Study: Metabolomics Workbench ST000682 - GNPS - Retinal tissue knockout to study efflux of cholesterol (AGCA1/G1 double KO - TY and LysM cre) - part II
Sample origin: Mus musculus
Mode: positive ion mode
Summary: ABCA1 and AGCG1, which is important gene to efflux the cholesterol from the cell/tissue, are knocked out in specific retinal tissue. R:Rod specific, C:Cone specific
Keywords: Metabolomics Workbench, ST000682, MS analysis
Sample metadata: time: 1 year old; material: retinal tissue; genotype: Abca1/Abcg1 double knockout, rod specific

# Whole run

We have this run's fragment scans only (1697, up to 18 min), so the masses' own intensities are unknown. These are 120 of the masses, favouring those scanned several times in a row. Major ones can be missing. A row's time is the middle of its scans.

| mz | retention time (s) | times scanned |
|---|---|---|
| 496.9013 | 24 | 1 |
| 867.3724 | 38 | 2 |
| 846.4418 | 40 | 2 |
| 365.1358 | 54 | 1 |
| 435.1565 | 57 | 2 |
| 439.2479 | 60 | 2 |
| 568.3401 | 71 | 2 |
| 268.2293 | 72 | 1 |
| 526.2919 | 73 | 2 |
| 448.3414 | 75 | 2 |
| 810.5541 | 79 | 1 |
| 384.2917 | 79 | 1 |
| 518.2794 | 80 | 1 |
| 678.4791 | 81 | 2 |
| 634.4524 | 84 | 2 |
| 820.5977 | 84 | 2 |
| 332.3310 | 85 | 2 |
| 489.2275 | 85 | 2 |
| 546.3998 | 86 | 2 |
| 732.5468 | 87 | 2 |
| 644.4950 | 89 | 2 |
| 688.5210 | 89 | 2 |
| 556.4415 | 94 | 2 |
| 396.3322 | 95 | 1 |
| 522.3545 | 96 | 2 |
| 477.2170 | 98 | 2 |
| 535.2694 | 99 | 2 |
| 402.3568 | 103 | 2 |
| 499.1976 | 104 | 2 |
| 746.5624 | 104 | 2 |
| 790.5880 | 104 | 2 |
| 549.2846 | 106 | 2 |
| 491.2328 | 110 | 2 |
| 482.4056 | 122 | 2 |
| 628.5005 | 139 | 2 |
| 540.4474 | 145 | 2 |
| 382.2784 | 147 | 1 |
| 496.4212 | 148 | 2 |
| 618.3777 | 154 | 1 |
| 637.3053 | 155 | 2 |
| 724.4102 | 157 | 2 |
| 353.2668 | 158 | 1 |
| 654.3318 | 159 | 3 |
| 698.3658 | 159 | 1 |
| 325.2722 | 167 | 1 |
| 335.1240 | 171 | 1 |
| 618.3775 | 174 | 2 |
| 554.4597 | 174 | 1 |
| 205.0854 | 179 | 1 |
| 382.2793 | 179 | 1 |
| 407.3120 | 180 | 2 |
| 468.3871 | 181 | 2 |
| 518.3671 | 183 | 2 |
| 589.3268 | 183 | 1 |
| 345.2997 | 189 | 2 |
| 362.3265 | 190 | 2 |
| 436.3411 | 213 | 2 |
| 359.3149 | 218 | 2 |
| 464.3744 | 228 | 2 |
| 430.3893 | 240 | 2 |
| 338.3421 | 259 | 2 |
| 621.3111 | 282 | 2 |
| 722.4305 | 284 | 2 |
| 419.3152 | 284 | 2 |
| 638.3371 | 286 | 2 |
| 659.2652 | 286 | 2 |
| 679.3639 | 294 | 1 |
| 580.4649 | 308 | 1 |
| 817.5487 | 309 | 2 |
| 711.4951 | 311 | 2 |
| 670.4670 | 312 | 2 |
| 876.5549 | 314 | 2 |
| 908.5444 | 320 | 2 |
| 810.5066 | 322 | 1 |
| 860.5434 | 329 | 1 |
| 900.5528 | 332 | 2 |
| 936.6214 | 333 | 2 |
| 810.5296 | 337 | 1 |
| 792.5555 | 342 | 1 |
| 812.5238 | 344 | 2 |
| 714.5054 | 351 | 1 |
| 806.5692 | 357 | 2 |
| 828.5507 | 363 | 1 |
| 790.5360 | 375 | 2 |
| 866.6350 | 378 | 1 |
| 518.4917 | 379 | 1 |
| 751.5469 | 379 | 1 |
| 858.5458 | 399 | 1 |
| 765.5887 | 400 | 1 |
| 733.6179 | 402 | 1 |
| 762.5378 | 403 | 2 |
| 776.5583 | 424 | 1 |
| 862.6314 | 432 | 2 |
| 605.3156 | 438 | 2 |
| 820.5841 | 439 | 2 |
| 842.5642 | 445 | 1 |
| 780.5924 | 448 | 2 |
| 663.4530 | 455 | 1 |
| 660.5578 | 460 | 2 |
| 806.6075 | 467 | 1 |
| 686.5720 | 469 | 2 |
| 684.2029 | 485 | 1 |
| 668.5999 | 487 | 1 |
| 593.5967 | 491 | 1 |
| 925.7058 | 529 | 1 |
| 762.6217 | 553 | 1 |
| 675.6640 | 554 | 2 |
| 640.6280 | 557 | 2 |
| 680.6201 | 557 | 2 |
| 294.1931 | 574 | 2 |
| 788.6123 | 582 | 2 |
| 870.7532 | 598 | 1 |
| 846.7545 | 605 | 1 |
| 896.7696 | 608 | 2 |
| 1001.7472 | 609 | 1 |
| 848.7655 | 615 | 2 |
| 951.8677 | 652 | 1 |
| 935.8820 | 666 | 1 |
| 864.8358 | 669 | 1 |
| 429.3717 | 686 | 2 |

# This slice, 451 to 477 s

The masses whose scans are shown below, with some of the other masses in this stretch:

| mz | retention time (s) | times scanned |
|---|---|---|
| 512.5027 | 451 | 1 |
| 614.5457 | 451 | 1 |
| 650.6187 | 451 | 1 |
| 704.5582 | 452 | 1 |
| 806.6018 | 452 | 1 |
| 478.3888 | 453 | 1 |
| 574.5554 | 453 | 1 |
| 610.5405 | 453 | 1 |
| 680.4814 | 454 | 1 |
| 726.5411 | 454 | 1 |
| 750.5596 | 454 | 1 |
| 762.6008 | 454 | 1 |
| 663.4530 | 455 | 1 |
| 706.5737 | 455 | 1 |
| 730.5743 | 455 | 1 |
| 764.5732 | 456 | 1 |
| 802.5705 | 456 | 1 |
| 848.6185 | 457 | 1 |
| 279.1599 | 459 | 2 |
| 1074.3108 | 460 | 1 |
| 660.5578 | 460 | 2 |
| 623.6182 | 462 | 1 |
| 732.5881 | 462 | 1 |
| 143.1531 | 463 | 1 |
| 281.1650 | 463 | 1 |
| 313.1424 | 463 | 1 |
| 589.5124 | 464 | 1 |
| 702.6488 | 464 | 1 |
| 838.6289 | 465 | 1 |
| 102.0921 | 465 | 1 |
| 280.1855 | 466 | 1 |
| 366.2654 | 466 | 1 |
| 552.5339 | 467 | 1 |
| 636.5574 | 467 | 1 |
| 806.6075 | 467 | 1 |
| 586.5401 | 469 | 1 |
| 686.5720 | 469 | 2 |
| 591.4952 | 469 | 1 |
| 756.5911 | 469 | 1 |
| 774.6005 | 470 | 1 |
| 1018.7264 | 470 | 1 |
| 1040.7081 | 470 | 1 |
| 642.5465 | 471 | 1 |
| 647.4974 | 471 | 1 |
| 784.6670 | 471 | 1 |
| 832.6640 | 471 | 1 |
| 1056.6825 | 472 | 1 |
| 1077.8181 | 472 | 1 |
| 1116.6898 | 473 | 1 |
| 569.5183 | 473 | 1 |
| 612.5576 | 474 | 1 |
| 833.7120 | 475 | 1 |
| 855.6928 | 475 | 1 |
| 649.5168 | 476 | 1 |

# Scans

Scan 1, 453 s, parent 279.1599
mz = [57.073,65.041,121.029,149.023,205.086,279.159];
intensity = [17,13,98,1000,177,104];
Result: Tentatively Dibutyl phthalate, CCCCOC(=O)c1ccccc1C(=O)OCCCC or a related isomer (C16H22O4, [M+H]+). Likely class: Benzene and substituted derivatives.
Annotated peaks:
- 279.159 = C16H23O4+ precursor
- 205.086 = C12H13O3+ (loss of C4H10O)
- 149.023 = C8H5O3+
- 121.029 = C7H5O2+

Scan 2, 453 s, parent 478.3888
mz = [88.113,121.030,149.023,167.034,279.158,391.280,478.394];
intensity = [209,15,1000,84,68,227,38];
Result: Tentative composition C29H52NO4+.
Annotated peaks:
- 478.394 = C29H52NO4+ precursor
- 279.158 = C16H23O4+
- 167.034 = C8H7O4+
- 149.023 = C8H5O3+
- 88.113 = C5H14N+

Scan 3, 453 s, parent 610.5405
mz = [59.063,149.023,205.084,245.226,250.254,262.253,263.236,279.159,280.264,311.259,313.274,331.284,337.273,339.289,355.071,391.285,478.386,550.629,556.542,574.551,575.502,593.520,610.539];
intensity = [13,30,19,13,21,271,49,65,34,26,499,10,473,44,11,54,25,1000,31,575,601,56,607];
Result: Composition C37H72NO5+; not identified further.
Annotated peaks:
- 610.539 = C37H72NO5+ precursor
- 575.502 = C37H67O4+ (loss of H2O + NH3)
- 339.289 = C21H39O3+
- 337.273 = C21H37O3+
- 313.274 = C19H37O3+
- 279.159 = C16H23O4+
- 263.236 = C18H31O+
- 262.253 = C18H32N+

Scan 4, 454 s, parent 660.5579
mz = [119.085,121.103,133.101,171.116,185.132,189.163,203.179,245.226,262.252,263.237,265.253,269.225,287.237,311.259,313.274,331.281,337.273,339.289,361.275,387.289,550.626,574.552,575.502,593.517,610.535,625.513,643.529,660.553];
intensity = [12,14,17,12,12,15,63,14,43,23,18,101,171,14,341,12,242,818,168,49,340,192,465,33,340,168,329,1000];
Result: Composition C41H74NO5+; not identified further. Likely class: Glycerolipids.
Annotated peaks:
- 660.553 = C41H74NO5+ precursor
- 643.529 = C41H71O5+ (loss of NH3)
- 575.502 = C37H67O4+ (loss of C4H7NO)
- 574.552 = C38H72NO2+ (loss of C3H2O3)
- 387.289 = C25H39O3+
- 361.275 = C23H37O3+
- 339.289 = C21H39O3+
- 337.273 = C21H37O3+
- 313.274 = C19H37O3+
- 287.237 = C20H31O+
- 269.225 = C20H29+
- 262.252 = C18H32N+
- 203.179 = C15H23+

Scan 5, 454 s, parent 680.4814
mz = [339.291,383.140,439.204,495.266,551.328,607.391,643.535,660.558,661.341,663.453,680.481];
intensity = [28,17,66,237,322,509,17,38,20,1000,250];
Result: [M+NH4]+ of C42H63O4P; best candidate, uncertain: Tris(2,4-di-tert-butylphenyl)phosphate, CC(C)(C)c1ccc(OP(=O)(Oc2ccc(C(C)(C)C)cc2C(C)(C)C)Oc2ccc(C(C)(C)C)cc2C(C)(C)C)c(C(C)(C)C)c1. Likely class: Organic phosphoric acids and derivatives.
Annotated peaks:
- 680.481 = C42H67NO4P+ precursor
- 663.453 = C42H64O4P+ (loss of NH3)
- 607.391 = C38H56O4P+ (loss of C4H11N)
- 551.328 = C34H48O4P+
- 495.266 = C30H40O4P+
- 439.204 = C26H32O4P+
Possible structures for C42H63O4P [M+NH4]+ (probability):
- Tris(2,4-di-tert-butylphenyl)phosphate, CC(C)(C)c1ccc(OP(=O)(Oc2ccc(C(C)(C)C)cc2C(C)(C)C)Oc2ccc(C(C)(C)C)cc2C(C)(C)C)c(C(C)(C)C)c1: 0.53
- tris(3,5-ditert-butylphenyl) phosphate, CC(C)(C)c1cc(OP(=O)(Oc2cc(C(C)(C)C)cc(C(C)(C)C)c2)Oc2cc(C(C)(C)C)cc(C(C)(C)C)c2)cc(C(C)(C)C)c1: 0.04
- other: 0.43

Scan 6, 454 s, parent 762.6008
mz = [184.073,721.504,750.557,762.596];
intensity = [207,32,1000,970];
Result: Tentative composition C42H85NO8P+.

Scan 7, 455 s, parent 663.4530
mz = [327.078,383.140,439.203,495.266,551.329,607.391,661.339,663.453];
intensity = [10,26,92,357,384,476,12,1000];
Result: Elutes with scan 5, and together they fit one molecule, C42H63O4P, as [M+NH4]+ there and [M+H]+ here. Neutral formula C42H63O4P ([M+H]+); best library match Tris(2,4-di-tert-butylphenyl)phosphate, SMILES CC(C)(C)c1ccc(OP(=O)(Oc2ccc(C(C)(C)C)cc2C(C)(C)C)Oc2ccc(C(C)(C)C)cc2C(C)(C)C)c(C(C)(C)C)c1.
Annotated peaks:
- 663.453 = C42H64O4P+ precursor
- 607.391 = C38H56O4P+ (loss of C4H8)
- 551.329 = C34H48O4P+
- 495.266 = C30H40O4P+
- 439.203 = C26H32O4P+
- 383.140 = C22H24O4P+

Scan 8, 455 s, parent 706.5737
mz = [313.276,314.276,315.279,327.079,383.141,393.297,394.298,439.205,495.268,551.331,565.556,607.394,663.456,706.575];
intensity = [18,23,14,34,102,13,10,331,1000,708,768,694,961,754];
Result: Tentative composition C39H81NO7P+. This scan alone may not settle the call. Much of the strong signal is not assigned to this ion.

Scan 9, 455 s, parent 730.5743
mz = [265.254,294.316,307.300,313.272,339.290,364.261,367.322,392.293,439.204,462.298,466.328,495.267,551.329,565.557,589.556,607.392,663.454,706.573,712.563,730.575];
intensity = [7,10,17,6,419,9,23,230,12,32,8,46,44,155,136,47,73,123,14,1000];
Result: Tentatively the lipid PE O-36:2 (C41H80NO7P, [M+H]+).
Annotated peaks:
- 730.575 = C41H81NO7P+ precursor
- 589.556 = C39H73O3+
- 462.298 = C23H45NO6P+
- 367.322 = C23H43O3+
- 339.290 = C21H39O3+
- 307.300 = C21H39O+

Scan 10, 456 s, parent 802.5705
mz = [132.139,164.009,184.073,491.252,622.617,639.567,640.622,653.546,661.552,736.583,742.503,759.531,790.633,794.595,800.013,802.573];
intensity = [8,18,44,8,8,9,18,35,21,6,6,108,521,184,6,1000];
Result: Composition C45H82NNaO7P+; not identified further. This ion alone may not settle the call.

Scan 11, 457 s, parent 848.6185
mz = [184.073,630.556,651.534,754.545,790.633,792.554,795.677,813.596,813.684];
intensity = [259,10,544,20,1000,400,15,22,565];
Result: Tentative composition C49H87NO8P+.

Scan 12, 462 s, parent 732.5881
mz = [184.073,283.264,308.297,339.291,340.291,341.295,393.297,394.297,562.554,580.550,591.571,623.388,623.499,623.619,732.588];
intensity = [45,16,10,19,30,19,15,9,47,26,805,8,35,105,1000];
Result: Tentative composition C41H83NO7P+. This scan alone may not settle the call.
Annotated peaks:
- 732.588 = C41H83NO7P+ precursor
- 623.499 = C34H72O7P+
- 591.571 = C39H75O3+
- 562.554 = C37H72NO2+
- 184.073 = C5H15NO4P+

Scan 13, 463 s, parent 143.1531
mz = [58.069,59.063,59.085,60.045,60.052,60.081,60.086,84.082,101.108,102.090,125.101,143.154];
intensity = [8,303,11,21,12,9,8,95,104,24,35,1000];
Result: Likely formula C8H18N2 ([M+H]+, ion C8H19N2+).

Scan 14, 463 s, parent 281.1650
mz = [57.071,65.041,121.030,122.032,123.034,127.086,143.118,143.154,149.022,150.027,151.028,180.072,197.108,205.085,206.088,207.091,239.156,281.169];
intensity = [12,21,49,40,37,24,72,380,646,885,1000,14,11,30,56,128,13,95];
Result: Tentative composition C16H23O4+. What was isolated is the M+2 isotope of that ion.

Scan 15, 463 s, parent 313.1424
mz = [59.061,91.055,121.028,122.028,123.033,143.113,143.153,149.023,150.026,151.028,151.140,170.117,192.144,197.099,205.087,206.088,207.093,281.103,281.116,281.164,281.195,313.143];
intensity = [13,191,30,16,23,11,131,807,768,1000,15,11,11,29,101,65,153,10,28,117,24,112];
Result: Composition C19H21O4+; not identified further. Much of the strong signal is not assigned to this ion.

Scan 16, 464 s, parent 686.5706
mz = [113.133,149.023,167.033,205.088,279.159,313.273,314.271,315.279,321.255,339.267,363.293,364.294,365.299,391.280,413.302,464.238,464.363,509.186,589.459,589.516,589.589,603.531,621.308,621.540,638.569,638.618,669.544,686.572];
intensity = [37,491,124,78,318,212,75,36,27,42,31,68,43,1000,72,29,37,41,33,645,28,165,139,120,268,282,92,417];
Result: Tentative composition C43H76NO5+.
Annotated peaks:
- 686.572 = C43H76NO5+ precursor
- 669.544 = C43H73O5+ (loss of NH3)
- 603.531 = C39H71O4+ (loss of C4H5NO)
- 589.516 = C38H69O4+ (loss of C5H7NO)
- 413.302 = C27H41O3+
- 339.267 = C24H35O+
- 313.273 = C19H37O3+
- 279.159 = C16H23O4+
- 167.033 = C8H7O4+
- 149.023 = C8H5O3+

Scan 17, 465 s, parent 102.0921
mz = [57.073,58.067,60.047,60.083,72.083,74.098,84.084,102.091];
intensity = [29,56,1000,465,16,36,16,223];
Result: Tentative composition C5H12NO+.

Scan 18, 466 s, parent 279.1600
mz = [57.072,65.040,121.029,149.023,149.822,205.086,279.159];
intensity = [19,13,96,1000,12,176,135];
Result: Tentatively Dibutyl phthalate, CCCCOC(=O)c1ccccc1C(=O)OCCCC or a related isomer (C16H22O4, [M+H]+). Likely class: Benzene and substituted derivatives.
Annotated peaks:
- 279.159 = C16H23O4+ precursor
- 205.086 = C12H13O3+ (loss of C4H10O)
- 149.023 = C8H5O3+
- 121.029 = C7H5O2+

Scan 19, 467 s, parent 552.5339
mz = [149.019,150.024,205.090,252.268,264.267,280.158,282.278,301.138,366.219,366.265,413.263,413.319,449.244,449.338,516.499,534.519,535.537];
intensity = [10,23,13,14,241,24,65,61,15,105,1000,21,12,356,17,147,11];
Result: Composition C35H70NO3+; not identified further. This scan alone may not settle the call. Much of the strong signal is not assigned to this ion.

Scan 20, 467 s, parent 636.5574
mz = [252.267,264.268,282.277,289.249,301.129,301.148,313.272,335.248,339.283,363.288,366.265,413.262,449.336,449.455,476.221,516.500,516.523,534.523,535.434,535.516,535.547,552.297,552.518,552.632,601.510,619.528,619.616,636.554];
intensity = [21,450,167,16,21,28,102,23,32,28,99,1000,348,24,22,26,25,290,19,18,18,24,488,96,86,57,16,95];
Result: Tentative composition C39H74NO5+.

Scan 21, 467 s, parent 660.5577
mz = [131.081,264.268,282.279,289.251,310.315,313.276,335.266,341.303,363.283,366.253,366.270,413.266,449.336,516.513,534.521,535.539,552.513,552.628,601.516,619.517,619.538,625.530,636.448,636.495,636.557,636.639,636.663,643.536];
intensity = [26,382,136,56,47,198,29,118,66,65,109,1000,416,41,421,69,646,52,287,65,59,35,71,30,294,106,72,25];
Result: Tentative composition C41H74NO5+.
Annotated peaks:
- 601.516 = C39H69O4+ (loss of C2H5NO)
- 552.513 = C38H66NO+
- 534.521 = C35H68NO2+
- 516.513 = C35H66NO+
- 341.303 = C21H41O3+
- 313.276 = C22H35N+•
- 289.251 = C20H33O+
- 282.279 = C18H36NO+
- 264.268 = C18H34N+

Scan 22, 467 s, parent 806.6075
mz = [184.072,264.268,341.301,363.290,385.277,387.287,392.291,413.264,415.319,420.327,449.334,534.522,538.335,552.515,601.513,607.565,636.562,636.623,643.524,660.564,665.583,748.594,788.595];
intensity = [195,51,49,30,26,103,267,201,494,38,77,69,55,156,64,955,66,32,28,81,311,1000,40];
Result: Tentative composition C47H85NO7P+.
Annotated peaks:
- 607.565 = C39H75O4+
- 552.515 = C38H66NO+
- 534.522 = C35H68NO2+
- 415.319 = C27H43O3+
- 413.264 = C19H42O7P+
- 392.291 = C20H43NO4P+
- 387.287 = C25H39O3+
- 264.268 = C18H34N+
- 184.072 = C5H15NO4P+

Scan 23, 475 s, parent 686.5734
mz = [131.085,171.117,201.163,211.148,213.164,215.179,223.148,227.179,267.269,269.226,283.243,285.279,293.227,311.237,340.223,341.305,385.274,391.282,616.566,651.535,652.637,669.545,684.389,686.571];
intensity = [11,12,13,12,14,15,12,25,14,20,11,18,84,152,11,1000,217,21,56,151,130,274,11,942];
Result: The fragments point to diacylglycerol: DG 18:0_22:6, C43H72O5, [M+NH4]+.
Annotated peaks:
- 686.571 = C43H76NO5+ precursor
- 669.545 = C43H73O5+ (loss of NH3)
- 651.535 = C43H71O4+ (loss of H2O + NH3)
- 616.566 = C40H74NO3+ (loss of C3H2O2)
- 385.274 = C25H37O3+
- 341.305 = C21H41O3+
- 311.237 = C22H31O+
- 293.227 = C22H29+

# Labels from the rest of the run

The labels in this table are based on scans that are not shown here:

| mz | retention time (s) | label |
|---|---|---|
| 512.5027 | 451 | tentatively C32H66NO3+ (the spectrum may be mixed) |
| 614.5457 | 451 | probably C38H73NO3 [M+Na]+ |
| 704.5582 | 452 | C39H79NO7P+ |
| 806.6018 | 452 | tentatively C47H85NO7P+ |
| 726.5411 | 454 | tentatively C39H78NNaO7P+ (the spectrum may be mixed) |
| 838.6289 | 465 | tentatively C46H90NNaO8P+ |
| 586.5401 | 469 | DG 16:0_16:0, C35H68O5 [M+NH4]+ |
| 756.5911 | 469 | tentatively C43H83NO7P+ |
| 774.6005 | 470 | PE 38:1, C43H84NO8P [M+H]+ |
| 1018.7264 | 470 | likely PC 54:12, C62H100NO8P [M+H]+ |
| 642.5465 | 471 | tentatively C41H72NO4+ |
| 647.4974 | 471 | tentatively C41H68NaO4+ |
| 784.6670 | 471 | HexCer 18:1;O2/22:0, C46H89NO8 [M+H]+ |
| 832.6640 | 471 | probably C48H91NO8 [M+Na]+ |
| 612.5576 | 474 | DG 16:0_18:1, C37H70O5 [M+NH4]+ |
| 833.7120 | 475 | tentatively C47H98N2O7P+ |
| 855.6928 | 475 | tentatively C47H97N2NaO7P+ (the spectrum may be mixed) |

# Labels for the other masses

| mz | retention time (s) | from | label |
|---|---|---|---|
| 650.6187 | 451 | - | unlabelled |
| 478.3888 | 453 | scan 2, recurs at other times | tentatively C29H52NO4+ (perhaps background, or a peak's tail) |
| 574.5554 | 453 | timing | probably [M+H-H2O]+ of the molecule that gives 614.5457 (C38H73NO3) |
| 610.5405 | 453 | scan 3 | C37H72NO5+ |
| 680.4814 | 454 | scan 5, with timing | probably [M+NH4]+ of the molecule that gives 663.4530 (putatively Tris(2,4-di-tert-butylphenyl)phosphate), usually a lab contaminant |
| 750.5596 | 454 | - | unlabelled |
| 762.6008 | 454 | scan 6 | tentatively C42H85NO8P+ |
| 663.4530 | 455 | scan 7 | putatively Tris(2,4-di-tert-butylphenyl)phosphate, C42H63O4P [M+H]+, usually a lab contaminant |
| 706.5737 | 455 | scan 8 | tentatively C39H81NO7P+ (the spectrum may be mixed) |
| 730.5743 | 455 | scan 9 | tentatively PE O-36:2, C41H80NO7P [M+H]+ |
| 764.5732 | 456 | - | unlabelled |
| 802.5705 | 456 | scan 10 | probably C45H82NNaO7P+ |
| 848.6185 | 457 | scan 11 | tentatively C49H87NO8P+ |
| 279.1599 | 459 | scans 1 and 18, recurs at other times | tentatively Dibutyl phthalate or an isomer, C16H22O4 [M+H]+, usually a lab contaminant (perhaps background, or a peak's tail) |
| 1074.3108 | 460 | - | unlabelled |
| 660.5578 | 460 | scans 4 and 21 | C41H74NO5+ |
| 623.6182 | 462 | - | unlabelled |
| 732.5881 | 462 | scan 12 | tentatively C41H83NO7P+ |
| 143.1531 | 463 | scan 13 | probably C8H18N2 [M+H]+ |
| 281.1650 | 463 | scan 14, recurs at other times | perhaps an isotope peak of C16H23O4+ (perhaps background, or a peak's tail) |
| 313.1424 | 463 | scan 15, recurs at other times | probably C19H21O4+ (the spectrum may be mixed) (perhaps background, or a peak's tail) |
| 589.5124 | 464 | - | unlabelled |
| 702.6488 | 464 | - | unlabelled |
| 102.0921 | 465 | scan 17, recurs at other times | tentatively C5H12NO+ (perhaps background, or a peak's tail) |
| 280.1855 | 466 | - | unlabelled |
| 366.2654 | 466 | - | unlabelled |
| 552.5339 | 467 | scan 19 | probably C35H70NO3+ (the spectrum may be mixed) |
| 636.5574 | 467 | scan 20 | tentatively C39H74NO5+ |
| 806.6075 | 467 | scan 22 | tentatively C47H85NO7P+ |
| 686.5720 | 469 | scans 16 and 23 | DG 18:0_22:6, C43H72O5 [M+NH4]+ |
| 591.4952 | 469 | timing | probably [M+Na]+ of the molecule that gives 586.5401 (DG 16:0_16:0) |
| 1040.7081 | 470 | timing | probably [M+Na]+ of the molecule that gives 1018.7264 (likely PC 54:12) |
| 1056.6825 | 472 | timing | probably [M+K]+ of the molecule that gives 1018.7264 (likely PC 54:12) |
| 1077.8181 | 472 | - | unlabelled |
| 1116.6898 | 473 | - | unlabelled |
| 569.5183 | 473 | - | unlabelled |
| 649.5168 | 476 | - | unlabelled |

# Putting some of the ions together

- At 451 s, 2 masses probably come from one molecule, C38H73NO3: 614.5457 [M+Na]+ and 574.5554 [M+H-H2O]+.
- At 455 s, 2 masses probably come from one molecule, putatively Tris(2,4-di-tert-butylphenyl)phosphate (C42H63O4P), usually a lab contaminant: 663.4530 [M+H]+ and 680.4814 [M+NH4]+.
- At 469 s, 2 masses probably come from one molecule, DG 16:0_16:0 (C35H68O5): 586.5401 [M+NH4]+ and 591.4952 [M+Na]+.
- At 470 s, 3 masses probably come from one molecule, likely PC 54:12 (C62H100NO8P): 1018.7264 [M+H]+, 1040.7081 [M+Na]+ and 1056.6825 [M+K]+.